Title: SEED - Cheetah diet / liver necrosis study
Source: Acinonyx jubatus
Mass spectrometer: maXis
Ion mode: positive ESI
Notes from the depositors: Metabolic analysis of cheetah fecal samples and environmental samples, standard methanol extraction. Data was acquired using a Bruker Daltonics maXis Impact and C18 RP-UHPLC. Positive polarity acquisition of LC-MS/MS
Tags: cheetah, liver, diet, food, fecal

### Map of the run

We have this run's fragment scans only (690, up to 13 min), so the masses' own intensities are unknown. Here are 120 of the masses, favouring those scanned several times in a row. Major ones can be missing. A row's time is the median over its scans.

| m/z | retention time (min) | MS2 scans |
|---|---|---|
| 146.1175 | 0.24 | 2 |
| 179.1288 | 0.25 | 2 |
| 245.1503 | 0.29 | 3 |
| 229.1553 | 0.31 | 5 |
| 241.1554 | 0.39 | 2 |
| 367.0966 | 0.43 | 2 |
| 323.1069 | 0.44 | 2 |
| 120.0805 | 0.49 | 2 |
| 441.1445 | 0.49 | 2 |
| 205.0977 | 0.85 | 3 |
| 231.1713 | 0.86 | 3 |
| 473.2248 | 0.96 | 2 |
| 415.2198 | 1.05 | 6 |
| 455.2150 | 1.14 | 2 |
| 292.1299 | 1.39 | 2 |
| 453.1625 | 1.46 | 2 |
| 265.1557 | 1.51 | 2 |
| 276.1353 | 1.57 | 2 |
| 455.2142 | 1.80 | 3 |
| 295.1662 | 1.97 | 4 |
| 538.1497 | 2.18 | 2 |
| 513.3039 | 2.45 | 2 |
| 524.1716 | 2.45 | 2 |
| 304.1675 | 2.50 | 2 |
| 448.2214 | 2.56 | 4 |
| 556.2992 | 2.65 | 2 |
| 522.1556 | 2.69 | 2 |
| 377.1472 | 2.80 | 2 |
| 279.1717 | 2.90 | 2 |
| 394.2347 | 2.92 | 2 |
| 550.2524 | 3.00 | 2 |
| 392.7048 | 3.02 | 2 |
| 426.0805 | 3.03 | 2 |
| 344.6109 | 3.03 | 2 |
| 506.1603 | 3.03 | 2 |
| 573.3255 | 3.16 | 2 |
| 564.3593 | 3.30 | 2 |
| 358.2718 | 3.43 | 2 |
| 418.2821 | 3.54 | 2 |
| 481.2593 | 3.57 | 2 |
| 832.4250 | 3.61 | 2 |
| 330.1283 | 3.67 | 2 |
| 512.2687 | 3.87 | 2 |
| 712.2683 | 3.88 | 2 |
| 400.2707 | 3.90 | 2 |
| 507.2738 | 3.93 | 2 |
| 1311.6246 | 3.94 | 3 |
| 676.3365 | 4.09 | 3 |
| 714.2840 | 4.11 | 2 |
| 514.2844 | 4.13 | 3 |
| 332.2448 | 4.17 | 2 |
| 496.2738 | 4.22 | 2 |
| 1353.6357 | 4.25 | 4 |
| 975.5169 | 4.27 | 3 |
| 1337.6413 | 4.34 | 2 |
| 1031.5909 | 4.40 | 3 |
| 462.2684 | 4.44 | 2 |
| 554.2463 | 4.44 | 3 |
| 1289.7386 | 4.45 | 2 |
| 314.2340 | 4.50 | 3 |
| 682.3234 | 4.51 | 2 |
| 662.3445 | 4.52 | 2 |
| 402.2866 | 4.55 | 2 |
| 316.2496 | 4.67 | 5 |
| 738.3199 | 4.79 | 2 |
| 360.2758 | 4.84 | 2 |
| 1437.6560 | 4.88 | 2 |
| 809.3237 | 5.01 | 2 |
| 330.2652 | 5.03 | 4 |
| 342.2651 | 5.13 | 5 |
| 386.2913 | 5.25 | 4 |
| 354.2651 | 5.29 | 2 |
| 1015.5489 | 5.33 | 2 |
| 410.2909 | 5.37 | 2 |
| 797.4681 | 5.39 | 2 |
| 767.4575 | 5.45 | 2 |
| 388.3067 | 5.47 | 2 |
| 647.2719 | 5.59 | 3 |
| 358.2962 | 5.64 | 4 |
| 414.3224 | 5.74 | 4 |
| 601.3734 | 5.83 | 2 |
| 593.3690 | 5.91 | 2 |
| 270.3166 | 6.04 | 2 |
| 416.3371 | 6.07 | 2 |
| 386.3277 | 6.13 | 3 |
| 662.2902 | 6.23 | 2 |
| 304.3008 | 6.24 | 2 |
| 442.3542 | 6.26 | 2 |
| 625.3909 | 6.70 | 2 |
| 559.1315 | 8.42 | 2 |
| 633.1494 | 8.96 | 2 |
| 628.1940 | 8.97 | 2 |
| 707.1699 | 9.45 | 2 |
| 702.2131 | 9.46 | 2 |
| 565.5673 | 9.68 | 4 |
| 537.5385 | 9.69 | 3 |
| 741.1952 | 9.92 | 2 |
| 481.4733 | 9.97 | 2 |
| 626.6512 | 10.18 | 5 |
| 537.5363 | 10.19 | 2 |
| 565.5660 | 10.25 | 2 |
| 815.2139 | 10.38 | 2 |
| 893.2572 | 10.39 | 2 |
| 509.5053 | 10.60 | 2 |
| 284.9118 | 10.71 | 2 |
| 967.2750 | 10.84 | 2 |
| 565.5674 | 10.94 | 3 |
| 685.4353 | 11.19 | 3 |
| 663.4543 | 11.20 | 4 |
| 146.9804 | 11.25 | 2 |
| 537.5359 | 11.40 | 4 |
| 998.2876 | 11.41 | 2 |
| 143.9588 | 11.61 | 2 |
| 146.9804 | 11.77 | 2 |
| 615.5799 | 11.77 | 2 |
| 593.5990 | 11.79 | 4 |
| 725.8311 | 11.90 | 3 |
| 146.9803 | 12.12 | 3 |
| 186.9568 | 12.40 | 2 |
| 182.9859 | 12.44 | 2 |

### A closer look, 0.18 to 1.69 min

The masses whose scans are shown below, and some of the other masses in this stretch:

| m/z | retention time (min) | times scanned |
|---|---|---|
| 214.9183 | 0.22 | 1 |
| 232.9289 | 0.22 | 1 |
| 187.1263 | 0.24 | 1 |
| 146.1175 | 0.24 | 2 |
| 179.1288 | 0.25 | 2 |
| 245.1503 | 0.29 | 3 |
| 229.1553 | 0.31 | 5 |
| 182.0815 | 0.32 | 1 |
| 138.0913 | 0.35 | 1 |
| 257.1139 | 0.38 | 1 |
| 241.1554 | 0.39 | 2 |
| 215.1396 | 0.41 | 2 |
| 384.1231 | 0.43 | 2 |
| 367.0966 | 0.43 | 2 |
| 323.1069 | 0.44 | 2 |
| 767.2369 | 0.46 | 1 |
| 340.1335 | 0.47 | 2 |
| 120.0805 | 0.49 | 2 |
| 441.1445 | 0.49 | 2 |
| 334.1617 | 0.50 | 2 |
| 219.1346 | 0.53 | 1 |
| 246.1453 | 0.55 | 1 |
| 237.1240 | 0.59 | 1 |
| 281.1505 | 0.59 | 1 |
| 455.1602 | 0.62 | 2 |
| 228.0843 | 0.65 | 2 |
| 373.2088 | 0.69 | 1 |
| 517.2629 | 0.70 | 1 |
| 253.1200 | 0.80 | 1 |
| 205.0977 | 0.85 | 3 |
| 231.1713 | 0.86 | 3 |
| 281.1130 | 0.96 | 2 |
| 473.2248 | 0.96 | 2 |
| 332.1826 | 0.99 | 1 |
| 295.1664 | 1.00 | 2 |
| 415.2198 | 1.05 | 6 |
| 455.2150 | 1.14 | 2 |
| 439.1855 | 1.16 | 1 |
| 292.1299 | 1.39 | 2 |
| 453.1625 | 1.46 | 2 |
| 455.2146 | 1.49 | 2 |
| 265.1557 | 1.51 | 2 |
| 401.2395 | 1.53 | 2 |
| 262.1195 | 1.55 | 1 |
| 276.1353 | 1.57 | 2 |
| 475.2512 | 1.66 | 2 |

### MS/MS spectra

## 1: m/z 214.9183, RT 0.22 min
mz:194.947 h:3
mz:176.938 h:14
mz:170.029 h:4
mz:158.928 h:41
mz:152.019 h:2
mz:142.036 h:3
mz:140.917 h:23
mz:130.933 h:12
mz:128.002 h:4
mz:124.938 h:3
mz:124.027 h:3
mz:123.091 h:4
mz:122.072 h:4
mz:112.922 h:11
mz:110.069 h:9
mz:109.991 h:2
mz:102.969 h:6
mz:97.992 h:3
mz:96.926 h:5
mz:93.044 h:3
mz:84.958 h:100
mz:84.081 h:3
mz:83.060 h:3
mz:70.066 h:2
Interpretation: Likely inorganic or metal-containing ion.

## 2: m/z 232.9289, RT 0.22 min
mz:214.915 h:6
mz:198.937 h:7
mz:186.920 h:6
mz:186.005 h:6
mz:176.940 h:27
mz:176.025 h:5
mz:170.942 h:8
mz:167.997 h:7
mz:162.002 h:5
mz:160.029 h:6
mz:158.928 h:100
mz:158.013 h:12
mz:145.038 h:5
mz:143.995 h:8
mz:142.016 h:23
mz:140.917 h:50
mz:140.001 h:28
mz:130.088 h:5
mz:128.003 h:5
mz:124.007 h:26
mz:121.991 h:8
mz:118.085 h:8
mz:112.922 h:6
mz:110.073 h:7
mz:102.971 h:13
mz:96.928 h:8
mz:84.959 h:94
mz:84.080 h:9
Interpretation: Likely inorganic or metal-containing ion. A better scan would help confirm this.

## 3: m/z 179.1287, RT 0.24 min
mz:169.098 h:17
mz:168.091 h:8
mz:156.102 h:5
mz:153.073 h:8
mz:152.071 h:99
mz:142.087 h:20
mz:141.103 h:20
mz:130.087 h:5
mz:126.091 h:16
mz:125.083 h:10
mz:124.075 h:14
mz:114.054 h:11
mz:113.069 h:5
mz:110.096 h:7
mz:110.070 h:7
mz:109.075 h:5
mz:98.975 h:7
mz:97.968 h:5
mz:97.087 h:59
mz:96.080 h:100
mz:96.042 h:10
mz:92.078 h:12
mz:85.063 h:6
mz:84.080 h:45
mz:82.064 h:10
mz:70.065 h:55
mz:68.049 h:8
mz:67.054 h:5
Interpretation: Best ion formula, uncertain: C9H15N4+. This spectrum alone may not be enough to confirm it. Some main peaks are unassigned, so the spectrum may be mixed.

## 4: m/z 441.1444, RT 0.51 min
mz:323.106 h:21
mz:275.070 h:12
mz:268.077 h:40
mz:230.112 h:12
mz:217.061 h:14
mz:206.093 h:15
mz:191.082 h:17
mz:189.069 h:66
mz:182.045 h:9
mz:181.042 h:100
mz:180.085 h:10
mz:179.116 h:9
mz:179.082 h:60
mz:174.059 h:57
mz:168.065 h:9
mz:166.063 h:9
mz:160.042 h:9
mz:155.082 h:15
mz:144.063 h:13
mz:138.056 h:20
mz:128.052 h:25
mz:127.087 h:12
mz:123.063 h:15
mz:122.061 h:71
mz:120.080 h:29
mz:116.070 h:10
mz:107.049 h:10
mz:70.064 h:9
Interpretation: Fragments with one fitting formula: 138.056 C7H8NO2+, 122.061 C7H8NO+, 120.080 C8H10N+, 70.064 C4H8N+.

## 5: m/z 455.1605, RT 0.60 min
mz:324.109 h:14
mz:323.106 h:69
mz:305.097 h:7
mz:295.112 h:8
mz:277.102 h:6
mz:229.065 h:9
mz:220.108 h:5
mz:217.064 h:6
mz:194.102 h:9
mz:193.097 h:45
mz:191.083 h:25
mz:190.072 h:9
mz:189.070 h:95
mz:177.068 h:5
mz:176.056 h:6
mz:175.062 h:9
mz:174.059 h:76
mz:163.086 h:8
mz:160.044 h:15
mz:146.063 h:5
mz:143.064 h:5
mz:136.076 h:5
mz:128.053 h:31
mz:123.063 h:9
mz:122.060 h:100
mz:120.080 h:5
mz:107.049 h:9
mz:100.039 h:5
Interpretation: Likely formula C19H26N4O7S ([M+H]+, ion C19H27N4O7S+). Likely class: Carboxylic acids and derivatives.
Ranked candidates for C19H26N4O7S [M+H]+: 10% CC(N)C(=O)NC(C(=O)NC(C(=O)O)C1NC(C(=O)O)C(C)(C)S1)c1ccc(O)cc1 (in silico) | 90% none of these
Fragment ions: 323.106 C15H19N2O4S+ | 305.097 C15H17N2O3S+ | 295.112 C14H19N2O3S+ | 220.108 C11H14N3O2+ | 193.097 C10H13N2O2+ | 191.083 C10H11N2O2+ | 176.056 C6H10NO5+ | 174.059 C7H12NO2S+ | 163.086 C9H11N2O+ | 160.044 C6H10NO2S+ | 146.063 C6H12NOS+ | 143.064 C6H11N2S+ | 136.076 C8H10NO+ | 128.053 C6H10NS+ | 122.060 C7H8NO+ | 120.080 C8H10N+ | 107.049 C7H7O+ | 100.039 C4H6NO2+

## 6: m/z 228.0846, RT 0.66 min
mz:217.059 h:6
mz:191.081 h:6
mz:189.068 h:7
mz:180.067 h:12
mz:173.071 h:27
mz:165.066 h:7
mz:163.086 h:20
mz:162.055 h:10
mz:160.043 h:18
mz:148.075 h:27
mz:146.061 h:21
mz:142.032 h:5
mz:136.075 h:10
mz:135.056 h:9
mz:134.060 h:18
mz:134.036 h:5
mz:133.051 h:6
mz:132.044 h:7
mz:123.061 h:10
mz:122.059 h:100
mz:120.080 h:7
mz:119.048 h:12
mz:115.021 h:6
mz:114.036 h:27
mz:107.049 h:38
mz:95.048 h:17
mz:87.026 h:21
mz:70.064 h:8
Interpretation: Fragments with one fitting formula: 120.080 C8H10N+, 70.064 C4H8N+.

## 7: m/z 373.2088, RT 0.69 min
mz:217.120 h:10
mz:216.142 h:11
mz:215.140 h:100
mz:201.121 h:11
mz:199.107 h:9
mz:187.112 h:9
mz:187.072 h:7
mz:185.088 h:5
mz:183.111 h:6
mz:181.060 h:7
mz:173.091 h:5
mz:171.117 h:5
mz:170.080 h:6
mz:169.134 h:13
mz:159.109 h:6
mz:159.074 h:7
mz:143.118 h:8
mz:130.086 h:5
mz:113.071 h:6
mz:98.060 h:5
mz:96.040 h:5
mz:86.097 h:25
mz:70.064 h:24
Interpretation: Best ion formula, uncertain: C16H29N4O6+.
Fragment ions: 217.120 C9H17N2O4+ | 215.140 C10H19N2O3+ | 199.107 C9H15N2O3+ | 187.112 C13H15O+ | 187.072 C7H11N2O4+ | 181.060 C8H9N2O3+ | 171.117 C13H15+ | 169.134 C9H17N2O+ | 143.118 C7H15N2O+ | 130.086 C6H12NO2+ | 113.071 C5H9N2O+ | 98.060 C5H8NO+ | 86.097 C5H12N+

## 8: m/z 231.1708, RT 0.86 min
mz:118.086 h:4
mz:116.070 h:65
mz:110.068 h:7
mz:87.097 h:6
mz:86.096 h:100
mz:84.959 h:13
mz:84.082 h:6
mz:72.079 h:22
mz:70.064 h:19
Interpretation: Tentatively H-Ile-Val-OH, CCC(C)C(N)C(=O)NC(C(=O)O)C(C)C or a related isomer (C11H22N2O3, [M+H]+).
Ranked candidates for C11H22N2O3 [M+H]+: 11% H-Ile-Val-OH, CCC(C)C(N)C(=O)NC(C(=O)O)C(C)C | 9% Leucylvaline, CC(C)CC(N)C(=O)NC(C(=O)O)C(C)C | 80% none of these
Fragment ions: 118.086 C5H12NO2+ | 116.070 C5H10NO2+ | 86.096 C5H12N+ | 84.082 C5H10N+

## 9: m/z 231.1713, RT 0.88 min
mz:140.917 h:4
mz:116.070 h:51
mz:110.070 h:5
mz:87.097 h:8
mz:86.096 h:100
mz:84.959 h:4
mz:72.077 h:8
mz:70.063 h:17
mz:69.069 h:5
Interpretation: Tentatively H-Ile-Val-OH, CCC(C)C(N)C(=O)NC(C(=O)O)C(C)C or a related isomer (C11H22N2O3, [M+H]+). Likely class: Carboxylic acids and derivatives.
Ranked candidates for C11H22N2O3 [M+H]+: 11% H-Ile-Val-OH, CCC(C)C(N)C(=O)NC(C(=O)O)C(C)C | 9% Leucylvaline, CC(C)CC(N)C(=O)NC(C(=O)O)C(C)C | 80% none of these
Fragment ions: 116.070 C5H10NO2+ | 86.096 C5H12N+ | 69.069 C5H9+

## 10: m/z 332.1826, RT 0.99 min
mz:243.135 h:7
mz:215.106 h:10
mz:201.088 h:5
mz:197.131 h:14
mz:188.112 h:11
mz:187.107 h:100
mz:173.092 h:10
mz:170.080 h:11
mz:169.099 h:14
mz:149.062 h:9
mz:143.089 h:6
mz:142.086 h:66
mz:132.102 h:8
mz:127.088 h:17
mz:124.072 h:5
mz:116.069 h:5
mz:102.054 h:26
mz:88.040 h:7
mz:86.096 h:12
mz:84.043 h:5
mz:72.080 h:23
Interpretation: Tentatively Asp-Val-Val, CC(C)C(NC(=O)C(NC(=O)C(N)CC(=O)O)C(C)C)C(=O)O or a related isomer (C14H25N3O6, [M+H]+). Likely class: Polypeptides.
Fragment ions: 243.135 C11H19N2O4+ (loss of C3H7NO2) | 215.106 C12H13N3O+• | 201.088 C8H13N2O4+ | 187.107 C8H15N2O3+ | 173.092 C7H13N2O3+ | 142.086 C7H12NO2+ | 132.102 C6H14NO2+ | 127.088 C6H11N2O+ | 88.040 C3H6NO2+ | 86.096 C5H12N+ | 72.080 C4H10N+

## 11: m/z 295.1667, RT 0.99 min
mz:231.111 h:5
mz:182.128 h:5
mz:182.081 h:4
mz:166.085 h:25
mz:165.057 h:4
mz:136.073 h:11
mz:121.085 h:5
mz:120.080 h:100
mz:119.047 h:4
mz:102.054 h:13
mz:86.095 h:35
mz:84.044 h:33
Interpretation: Likely formula C15H22N2O4 ([M+H]+, ion C15H23N2O4+). Likely class: Carboxylic acids and derivatives. A better scan would help confirm this.
Ranked candidates for C15H22N2O4 [M+H]+: 10% 2-(6-aminohexanoylamino)-3-(4-hydroxyphenyl)propanoic acid, NCCCCCC(=O)NC(Cc1ccc(O)cc1)C(=O)O | 9% H-Leu-Tyr-OH, CC(C)CC(N)C(=O)NC(Cc1ccc(O)cc1)C(=O)O | 3% Ile-Tyr, CCC(C)C(N)C(=O)NC(Cc1ccc(O)cc1)C(=O)O | 78% none of these
Fragment ions: 182.081 C9H12NO3+ | 120.080 C8H10N+ | 84.044 C4H6NO+

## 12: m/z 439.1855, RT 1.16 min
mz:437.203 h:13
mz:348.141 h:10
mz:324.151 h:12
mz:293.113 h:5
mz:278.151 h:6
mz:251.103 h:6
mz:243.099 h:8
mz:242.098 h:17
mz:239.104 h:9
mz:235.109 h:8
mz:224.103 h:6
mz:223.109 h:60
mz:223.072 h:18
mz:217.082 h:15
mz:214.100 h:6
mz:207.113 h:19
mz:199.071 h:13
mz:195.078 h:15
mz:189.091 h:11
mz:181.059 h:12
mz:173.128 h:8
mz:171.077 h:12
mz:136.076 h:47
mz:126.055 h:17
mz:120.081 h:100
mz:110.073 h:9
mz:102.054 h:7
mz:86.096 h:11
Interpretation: Best ion formula, uncertain: C19H27N4O8+.
Ranked candidates for C19H26N4O8 [M+H]+: 17% NC(CCC(=O)O)C(=O)NC(CO)C(=O)NC(Cc1ccccc1)C(=O)NCC(=O)O (in silico) | 83% none of these
Fragment ions: 348.141 C13H22N3O8+ (loss of C6H5N) | 293.113 C14H17N2O5+ | 278.151 C14H20N3O3+ | 251.103 C12H15N2O4+ | 242.098 C6H16N3O7+ | 239.104 C11H15N2O4+ | 235.109 C12H15N2O3+ | 224.103 C10H14N3O3+ | 223.109 C11H15N2O3+ | 223.072 C10H11N2O4+ | 217.082 C8H13N2O5+ | 207.113 C11H15N2O2+ | 199.071 C8H11N2O4+ | 195.078 C12H9N3+• | 189.091 C12H13O2+ | 173.128 C8H17N2O2+ | 171.077 C7H11N2O3+ | 136.076 C8H10NO+ | 126.055 C6H8NO2+ | 120.081 C8H10N+ | 102.054 C4H8NO2+ | 86.096 C5H12N+

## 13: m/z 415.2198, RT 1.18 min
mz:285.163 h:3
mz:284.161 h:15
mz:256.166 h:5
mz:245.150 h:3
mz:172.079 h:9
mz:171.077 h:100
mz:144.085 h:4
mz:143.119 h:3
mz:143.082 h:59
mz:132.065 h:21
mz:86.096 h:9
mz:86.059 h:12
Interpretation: Likely formula C18H30N4O7 ([M+H]+, ion C18H31N4O7+). Likely class: Carboxylic acids and derivatives.
Ranked candidates for C18H30N4O7 [M+H]+: 7% CC(C)CC(NC(=O)CNC(=O)C1CC(O)CN1)C(=O)N1CC(O)CC1C(=O)O (in silico) | 3% CC(=O)NC(C)C(=O)NCC(=O)NC(CC(C)C)C(=O)N1CC(O)CC1C(=O)O (in silico) | 90% none of these
Fragment ions: 284.161 C13H22N3O4+ | 256.166 C12H22N3O3+ | 171.077 C7H11N2O3+ | 143.082 C6H11N2O2+ | 132.065 C5H10NO3+ | 86.096 C5H12N+

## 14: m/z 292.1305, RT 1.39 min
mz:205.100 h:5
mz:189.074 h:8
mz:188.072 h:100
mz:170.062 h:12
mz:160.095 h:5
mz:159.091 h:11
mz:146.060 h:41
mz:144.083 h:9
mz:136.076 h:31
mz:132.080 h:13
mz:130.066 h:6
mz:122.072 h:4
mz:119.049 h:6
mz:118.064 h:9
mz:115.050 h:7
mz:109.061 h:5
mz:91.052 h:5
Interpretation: Ion formula C14H18N3O4+; adduct and structure open. Likely class: Carboxylic acids and derivatives.
Fragment ions: 188.072 C11H10NO2+ | 159.091 C10H11N2+ | 146.060 C9H8NO+ | 136.076 C8H10NO+ | 132.080 C9H10N+ | 130.066 C9H8N+ | 119.049 C8H7O+ | 118.064 C8H8N+ | 115.050 C4H7N2O2+ | 109.061 C2H9N2O3+

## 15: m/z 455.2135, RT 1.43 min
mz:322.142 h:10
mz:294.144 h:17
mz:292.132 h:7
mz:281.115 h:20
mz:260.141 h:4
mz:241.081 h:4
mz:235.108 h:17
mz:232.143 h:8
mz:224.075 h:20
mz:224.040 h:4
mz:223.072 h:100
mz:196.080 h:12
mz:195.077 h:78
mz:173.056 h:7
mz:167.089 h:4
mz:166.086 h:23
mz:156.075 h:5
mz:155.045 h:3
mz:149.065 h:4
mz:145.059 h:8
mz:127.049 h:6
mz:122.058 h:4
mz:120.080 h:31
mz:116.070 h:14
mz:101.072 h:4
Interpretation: Fragments with one fitting formula: 120.080 C8H10N+, 116.070 C5H10NO2+.

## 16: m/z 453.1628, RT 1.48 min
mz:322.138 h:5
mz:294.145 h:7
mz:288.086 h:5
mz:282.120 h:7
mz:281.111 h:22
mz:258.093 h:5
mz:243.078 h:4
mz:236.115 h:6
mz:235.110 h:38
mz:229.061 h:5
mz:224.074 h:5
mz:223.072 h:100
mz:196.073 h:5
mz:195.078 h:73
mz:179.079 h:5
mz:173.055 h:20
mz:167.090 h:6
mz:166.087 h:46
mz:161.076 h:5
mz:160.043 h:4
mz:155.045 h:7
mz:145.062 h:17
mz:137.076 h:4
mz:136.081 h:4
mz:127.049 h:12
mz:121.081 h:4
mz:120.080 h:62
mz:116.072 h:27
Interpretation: Likely formula C19H24N4O9 ([M+H]+, ion C19H25N4O9+).
Ranked candidates for C19H24N4O9 [M+H]+: 8% NC(CC(=O)O)C(=O)NCC(=O)NC(CC(=O)O)C(=O)NC(Cc1ccccc1)C(=O)O (in silico) | 7% NCC(=O)NC(CC(=O)O)C(=O)NC(CC(=O)O)C(=O)NC(Cc1ccccc1)C(=O)O (in silico) | 85% none of these
Fragment ions: 322.138 C15H20N3O5+ | 294.145 C14H20N3O4+ | 282.120 C10H20NO8+ | 235.110 C15H13N3+• | 229.061 C12H9N2O3+ | 223.072 C10H11N2O4+ | 196.073 C8H10N3O3+ | 195.078 C9H11N2O3+ | 173.055 C6H9N2O4+ | 166.087 C9H12NO2+ | 155.045 C6H7N2O3+ | 145.062 C5H9N2O3+ | 116.072 C5H10NO2+

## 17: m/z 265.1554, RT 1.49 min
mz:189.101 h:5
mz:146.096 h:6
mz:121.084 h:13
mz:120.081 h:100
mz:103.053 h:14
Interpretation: Likely Phenylalanylvaline, CC(C)C(NC(=O)C(N)Cc1ccccc1)C(=O)O or a close isomer (C14H20N2O3, [M+H]+). Likely class: Carboxylic acids and derivatives.
Ranked candidates for C14H20N2O3 [M+H]+: 46% Phenylalanylvaline, CC(C)C(NC(=O)C(N)Cc1ccccc1)C(=O)O | 54% none of these
Fragment ions: 146.096 C10H12N+ | 120.081 C8H10N+

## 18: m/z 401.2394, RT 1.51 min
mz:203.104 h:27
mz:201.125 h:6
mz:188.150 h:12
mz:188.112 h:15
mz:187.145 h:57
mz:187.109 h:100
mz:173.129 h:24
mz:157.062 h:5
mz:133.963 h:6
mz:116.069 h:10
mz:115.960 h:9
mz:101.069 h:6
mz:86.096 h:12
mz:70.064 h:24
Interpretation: Likely formula C18H32N4O6 ([M+H]+, ion C18H33N4O6+).
Fragment ions: 203.104 C8H15N2O4+ | 201.125 C9H17N2O3+ | 187.145 C9H19N2O2+ | 187.109 C8H15N2O3+ | 173.129 C8H17N2O2+ | 157.062 C6H9N2O3+ | 86.096 C5H12N+

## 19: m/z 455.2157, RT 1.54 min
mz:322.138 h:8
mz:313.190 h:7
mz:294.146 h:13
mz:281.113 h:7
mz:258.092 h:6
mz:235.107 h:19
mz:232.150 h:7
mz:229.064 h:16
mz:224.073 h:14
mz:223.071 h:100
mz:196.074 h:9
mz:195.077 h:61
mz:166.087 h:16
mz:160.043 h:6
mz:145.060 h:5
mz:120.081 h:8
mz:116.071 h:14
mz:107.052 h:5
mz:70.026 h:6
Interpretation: Fragments with one fitting formula: 145.060 C5H9N2O3+, 120.081 C8H10N+, 116.071 C5H10NO2+.

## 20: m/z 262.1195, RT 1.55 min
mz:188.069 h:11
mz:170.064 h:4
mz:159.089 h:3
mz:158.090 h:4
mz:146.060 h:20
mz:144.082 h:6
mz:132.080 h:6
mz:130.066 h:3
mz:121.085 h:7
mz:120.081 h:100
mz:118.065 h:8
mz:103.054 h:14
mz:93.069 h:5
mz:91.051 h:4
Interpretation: Likely formula C13H15N3O3 ([M+H]+, ion C13H16N3O3+). Likely class: Carboxylic acids and derivatives.
Ranked candidates for C13H15N3O3 [M+H]+: 36% Glycyl-tryptophan, NCC(=O)NC(Cc1c[nH]c2ccccc12)C(=O)O | 64% none of these
Fragment ions: 146.060 C9H8NO+ | 132.080 C9H10N+ | 120.081 C8H10N+ | 118.065 C8H8N+ | 103.054 C8H7+ | 93.069 C7H9+

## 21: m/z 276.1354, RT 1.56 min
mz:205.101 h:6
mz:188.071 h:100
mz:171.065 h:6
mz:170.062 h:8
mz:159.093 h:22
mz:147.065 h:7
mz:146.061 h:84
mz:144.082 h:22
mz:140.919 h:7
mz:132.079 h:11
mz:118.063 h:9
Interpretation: Tentatively Alanyl-tryptophan, CC(N)C(=O)NC(Cc1c[nH]c2ccccc12)C(=O)O or a related isomer (C14H17N3O3, [M+H]+).
Ranked candidates for C14H17N3O3 [M+H]+: 41% Alanyl-tryptophan, CC(N)C(=O)NC(Cc1c[nH]c2ccccc12)C(=O)O | 59% none of these
Fragment ions: 188.071 C11H10NO2+ (loss of C3H8N2O) | 159.093 C10H11N2+ | 146.061 C9H8NO+ | 144.082 C10H10N+

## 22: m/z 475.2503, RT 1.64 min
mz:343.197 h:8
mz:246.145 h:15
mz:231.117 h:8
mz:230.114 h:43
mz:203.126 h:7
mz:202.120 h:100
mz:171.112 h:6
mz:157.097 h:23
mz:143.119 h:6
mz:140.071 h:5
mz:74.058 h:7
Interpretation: Best ion formula, uncertain: C19H35N6O8+.
Fragment ions: 343.197 C15H27N4O5+ | 246.145 C10H20N3O4+ | 230.114 C9H16N3O4+ | 203.126 C6H15N6O2+ | 202.120 C8H16N3O3+ | 171.112 C8H15N2O2+ | 157.097 C7H13N2O2+ | 143.119 C7H15N2O+ | 140.071 C7H10NO2+

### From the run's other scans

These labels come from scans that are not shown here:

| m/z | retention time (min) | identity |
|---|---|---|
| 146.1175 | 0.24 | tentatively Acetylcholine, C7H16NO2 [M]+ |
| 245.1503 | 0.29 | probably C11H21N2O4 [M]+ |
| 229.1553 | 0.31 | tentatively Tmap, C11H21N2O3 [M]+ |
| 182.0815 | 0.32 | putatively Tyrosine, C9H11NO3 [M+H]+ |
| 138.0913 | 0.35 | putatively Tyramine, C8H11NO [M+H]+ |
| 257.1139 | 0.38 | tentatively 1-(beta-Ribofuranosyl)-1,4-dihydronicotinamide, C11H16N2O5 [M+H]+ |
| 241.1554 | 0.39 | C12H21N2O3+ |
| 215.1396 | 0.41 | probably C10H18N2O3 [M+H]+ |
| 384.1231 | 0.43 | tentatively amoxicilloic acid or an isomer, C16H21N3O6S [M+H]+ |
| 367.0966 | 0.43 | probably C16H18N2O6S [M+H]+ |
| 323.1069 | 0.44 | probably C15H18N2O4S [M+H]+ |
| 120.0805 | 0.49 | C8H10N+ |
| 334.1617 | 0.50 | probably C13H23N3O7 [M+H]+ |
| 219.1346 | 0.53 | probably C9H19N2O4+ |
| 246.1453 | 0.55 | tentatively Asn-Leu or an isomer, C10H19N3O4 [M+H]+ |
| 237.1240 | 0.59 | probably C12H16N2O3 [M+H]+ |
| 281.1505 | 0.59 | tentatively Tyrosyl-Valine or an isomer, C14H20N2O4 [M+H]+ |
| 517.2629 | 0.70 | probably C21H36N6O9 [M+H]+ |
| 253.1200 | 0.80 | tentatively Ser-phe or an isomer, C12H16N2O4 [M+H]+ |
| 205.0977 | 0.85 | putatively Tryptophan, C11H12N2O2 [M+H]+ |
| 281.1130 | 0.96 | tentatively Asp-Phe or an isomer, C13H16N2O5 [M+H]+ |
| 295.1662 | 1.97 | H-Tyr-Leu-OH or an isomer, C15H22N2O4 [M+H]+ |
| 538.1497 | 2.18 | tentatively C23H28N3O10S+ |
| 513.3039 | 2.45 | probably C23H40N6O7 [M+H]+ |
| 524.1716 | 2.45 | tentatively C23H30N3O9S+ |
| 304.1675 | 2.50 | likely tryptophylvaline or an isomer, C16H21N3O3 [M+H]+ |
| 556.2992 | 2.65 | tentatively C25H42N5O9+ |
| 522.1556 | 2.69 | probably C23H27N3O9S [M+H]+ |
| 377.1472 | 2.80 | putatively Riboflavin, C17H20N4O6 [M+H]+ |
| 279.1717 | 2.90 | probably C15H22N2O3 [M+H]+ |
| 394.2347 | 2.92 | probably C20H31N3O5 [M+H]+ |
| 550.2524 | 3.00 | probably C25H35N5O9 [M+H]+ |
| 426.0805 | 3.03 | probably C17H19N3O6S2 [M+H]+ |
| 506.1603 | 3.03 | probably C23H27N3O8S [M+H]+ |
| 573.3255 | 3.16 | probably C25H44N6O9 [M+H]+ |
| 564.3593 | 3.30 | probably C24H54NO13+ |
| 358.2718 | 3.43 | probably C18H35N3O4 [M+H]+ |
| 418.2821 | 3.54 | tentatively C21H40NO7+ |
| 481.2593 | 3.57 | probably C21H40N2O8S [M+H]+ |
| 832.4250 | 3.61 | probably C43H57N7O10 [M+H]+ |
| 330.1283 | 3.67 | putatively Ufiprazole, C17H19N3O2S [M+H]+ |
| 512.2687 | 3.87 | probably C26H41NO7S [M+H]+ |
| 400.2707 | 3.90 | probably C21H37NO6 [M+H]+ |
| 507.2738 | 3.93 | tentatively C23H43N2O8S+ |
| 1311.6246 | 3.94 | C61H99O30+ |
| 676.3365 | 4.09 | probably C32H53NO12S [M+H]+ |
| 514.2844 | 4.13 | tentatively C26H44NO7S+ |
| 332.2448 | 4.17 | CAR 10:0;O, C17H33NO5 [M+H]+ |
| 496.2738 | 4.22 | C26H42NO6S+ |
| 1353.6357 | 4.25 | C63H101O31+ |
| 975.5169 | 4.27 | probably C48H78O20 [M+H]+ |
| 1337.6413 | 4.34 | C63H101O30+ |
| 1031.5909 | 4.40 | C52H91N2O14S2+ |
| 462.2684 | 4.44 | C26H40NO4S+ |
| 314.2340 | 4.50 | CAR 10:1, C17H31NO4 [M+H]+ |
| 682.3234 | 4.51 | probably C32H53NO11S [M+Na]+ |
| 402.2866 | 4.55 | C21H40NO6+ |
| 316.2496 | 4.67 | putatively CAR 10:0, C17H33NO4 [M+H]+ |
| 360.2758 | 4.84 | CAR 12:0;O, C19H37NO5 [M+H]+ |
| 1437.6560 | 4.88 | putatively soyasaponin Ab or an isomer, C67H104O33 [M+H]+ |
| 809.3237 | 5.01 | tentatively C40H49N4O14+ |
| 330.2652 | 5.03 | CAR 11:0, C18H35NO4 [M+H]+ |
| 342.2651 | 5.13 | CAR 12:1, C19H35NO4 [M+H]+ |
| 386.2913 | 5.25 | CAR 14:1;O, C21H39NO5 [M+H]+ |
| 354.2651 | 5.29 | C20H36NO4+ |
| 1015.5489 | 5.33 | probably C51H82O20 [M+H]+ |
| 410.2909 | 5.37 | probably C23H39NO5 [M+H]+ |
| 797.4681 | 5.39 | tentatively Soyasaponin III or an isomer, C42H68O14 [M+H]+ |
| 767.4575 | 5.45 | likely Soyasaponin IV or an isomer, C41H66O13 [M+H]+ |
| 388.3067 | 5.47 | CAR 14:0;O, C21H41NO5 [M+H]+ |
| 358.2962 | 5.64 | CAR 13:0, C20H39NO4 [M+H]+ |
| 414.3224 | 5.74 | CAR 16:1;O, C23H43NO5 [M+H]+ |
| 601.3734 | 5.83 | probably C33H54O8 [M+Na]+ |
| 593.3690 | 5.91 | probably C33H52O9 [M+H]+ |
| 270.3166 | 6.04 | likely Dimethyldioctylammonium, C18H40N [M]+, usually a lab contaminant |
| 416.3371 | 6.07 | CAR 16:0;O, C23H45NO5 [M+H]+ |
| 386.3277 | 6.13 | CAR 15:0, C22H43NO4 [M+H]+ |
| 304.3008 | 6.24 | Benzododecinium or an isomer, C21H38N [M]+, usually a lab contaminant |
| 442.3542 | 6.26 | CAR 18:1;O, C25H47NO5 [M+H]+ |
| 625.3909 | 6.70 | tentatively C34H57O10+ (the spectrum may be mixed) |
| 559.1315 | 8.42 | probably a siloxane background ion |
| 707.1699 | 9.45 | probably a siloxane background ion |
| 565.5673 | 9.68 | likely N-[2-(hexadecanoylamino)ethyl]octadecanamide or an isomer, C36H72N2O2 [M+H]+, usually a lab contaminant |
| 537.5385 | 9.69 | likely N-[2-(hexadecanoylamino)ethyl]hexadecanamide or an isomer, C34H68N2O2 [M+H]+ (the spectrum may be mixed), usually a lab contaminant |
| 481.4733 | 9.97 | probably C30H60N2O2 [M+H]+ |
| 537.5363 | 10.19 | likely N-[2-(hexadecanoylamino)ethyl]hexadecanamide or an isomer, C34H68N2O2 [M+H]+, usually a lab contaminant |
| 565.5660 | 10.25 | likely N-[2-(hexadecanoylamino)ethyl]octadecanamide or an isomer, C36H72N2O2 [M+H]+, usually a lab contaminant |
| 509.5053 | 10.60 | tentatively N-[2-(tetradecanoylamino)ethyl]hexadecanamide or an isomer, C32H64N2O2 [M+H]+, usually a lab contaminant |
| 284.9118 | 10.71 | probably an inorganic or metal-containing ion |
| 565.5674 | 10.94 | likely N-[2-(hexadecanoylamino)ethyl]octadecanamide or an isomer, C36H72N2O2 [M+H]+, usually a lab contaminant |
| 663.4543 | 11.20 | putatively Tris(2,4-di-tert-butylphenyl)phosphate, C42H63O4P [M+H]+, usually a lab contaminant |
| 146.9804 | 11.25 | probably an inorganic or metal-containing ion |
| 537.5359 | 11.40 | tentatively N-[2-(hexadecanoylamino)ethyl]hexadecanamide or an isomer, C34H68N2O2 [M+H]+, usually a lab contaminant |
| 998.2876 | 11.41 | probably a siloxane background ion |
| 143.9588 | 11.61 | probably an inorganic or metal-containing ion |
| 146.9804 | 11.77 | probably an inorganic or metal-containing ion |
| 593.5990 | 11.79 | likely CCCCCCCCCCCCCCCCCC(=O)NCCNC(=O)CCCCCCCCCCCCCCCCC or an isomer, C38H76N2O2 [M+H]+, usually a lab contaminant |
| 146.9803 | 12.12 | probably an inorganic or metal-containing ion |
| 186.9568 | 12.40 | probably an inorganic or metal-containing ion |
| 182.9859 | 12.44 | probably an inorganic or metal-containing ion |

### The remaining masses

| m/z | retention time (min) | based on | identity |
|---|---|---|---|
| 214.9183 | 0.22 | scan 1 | probably an inorganic or metal-containing ion |
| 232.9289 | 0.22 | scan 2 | probably an inorganic or metal-containing ion |
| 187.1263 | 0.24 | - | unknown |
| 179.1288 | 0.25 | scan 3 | tentatively C9H15N4+ (the spectrum may be mixed) |
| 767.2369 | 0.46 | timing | probably [2M+H]+ of the molecule that gives 384.1231 (tentatively amoxicilloic acid or an isomer) |
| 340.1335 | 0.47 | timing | probably [M+NH4]+ of the molecule that gives 323.1069 (C15H18N2O4S) |
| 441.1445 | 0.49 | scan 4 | unknown |
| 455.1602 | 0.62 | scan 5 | probably C19H26N4O7S [M+H]+ |
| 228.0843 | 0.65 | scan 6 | unknown |
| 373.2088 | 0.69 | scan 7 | tentatively C16H29N4O6+ |
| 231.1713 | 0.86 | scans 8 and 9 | tentatively H-Ile-Val-OH or an isomer, C11H22N2O3 [M+H]+ |
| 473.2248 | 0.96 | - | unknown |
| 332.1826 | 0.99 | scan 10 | tentatively Asp-Val-Val or an isomer, C14H25N3O6 [M+H]+ |
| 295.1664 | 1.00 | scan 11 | probably C15H22N2O4 [M+H]+ |
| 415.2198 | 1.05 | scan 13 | probably C18H30N4O7 [M+H]+ |
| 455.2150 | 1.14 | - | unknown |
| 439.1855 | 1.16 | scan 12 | tentatively C19H27N4O8+ |
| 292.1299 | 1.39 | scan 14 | C14H18N3O4+ |
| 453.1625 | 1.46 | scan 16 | probably C19H24N4O9 [M+H]+ |
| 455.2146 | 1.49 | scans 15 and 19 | unknown |
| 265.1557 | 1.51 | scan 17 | likely Phenylalanylvaline or an isomer, C14H20N2O3 [M+H]+ |
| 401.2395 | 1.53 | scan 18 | probably C18H32N4O6 [M+H]+ |
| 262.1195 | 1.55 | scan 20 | probably C13H15N3O3 [M+H]+ |
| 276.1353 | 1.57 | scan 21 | tentatively Alanyl-tryptophan or an isomer, C14H17N3O3 [M+H]+ |
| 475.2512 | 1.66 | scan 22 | tentatively C19H35N6O8+ |
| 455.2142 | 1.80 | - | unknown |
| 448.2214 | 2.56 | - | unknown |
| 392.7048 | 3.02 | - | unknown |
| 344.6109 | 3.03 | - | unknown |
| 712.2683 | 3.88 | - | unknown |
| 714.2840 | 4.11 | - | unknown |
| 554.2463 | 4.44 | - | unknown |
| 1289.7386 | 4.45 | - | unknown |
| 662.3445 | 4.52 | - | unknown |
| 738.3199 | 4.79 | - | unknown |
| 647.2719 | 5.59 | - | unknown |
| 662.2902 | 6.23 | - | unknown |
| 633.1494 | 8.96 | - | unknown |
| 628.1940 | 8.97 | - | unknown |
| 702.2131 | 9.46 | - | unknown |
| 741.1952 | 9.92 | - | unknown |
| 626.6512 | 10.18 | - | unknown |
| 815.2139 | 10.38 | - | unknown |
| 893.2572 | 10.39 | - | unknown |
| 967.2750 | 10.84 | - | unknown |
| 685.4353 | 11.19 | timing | probably [M+Na]+ of the molecule that gives 663.4543 (putatively Tris(2,4-di-tert-butylphenyl)phosphate), usually a lab contaminant |
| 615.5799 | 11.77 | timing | probably [M+Na]+ of the molecule that gives 593.5990 (C38H76N2O2), usually a lab contaminant |
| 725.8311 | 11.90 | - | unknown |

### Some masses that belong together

- At 0.43 min, 2 masses probably come from one molecule, tentatively amoxicilloic acid or an isomer (C16H21N3O6S): 384.1231 [M+H]+ and 767.2369 [2M+H]+.
- At 0.44 min, 2 masses probably come from one molecule, C15H18N2O4S: 323.1069 [M+H]+ and 340.1335 [M+NH4]+.
- At 11.20 min, 2 masses probably come from one molecule, putatively Tris(2,4-di-tert-butylphenyl)phosphate (C42H63O4P), usually a lab contaminant: 663.4543 [M+H]+ and 685.4353 [M+Na]+.
- At 11.79 min, 2 masses probably come from one molecule, likely CCCCCCCCCCCCCCCCCC(=O)NCCNC(=O)CCCCCCCCCCCCCCCCC or an isomer (C38H76N2O2), usually a lab contaminant: 593.5990 [M+H]+ and 615.5799 [M+Na]+.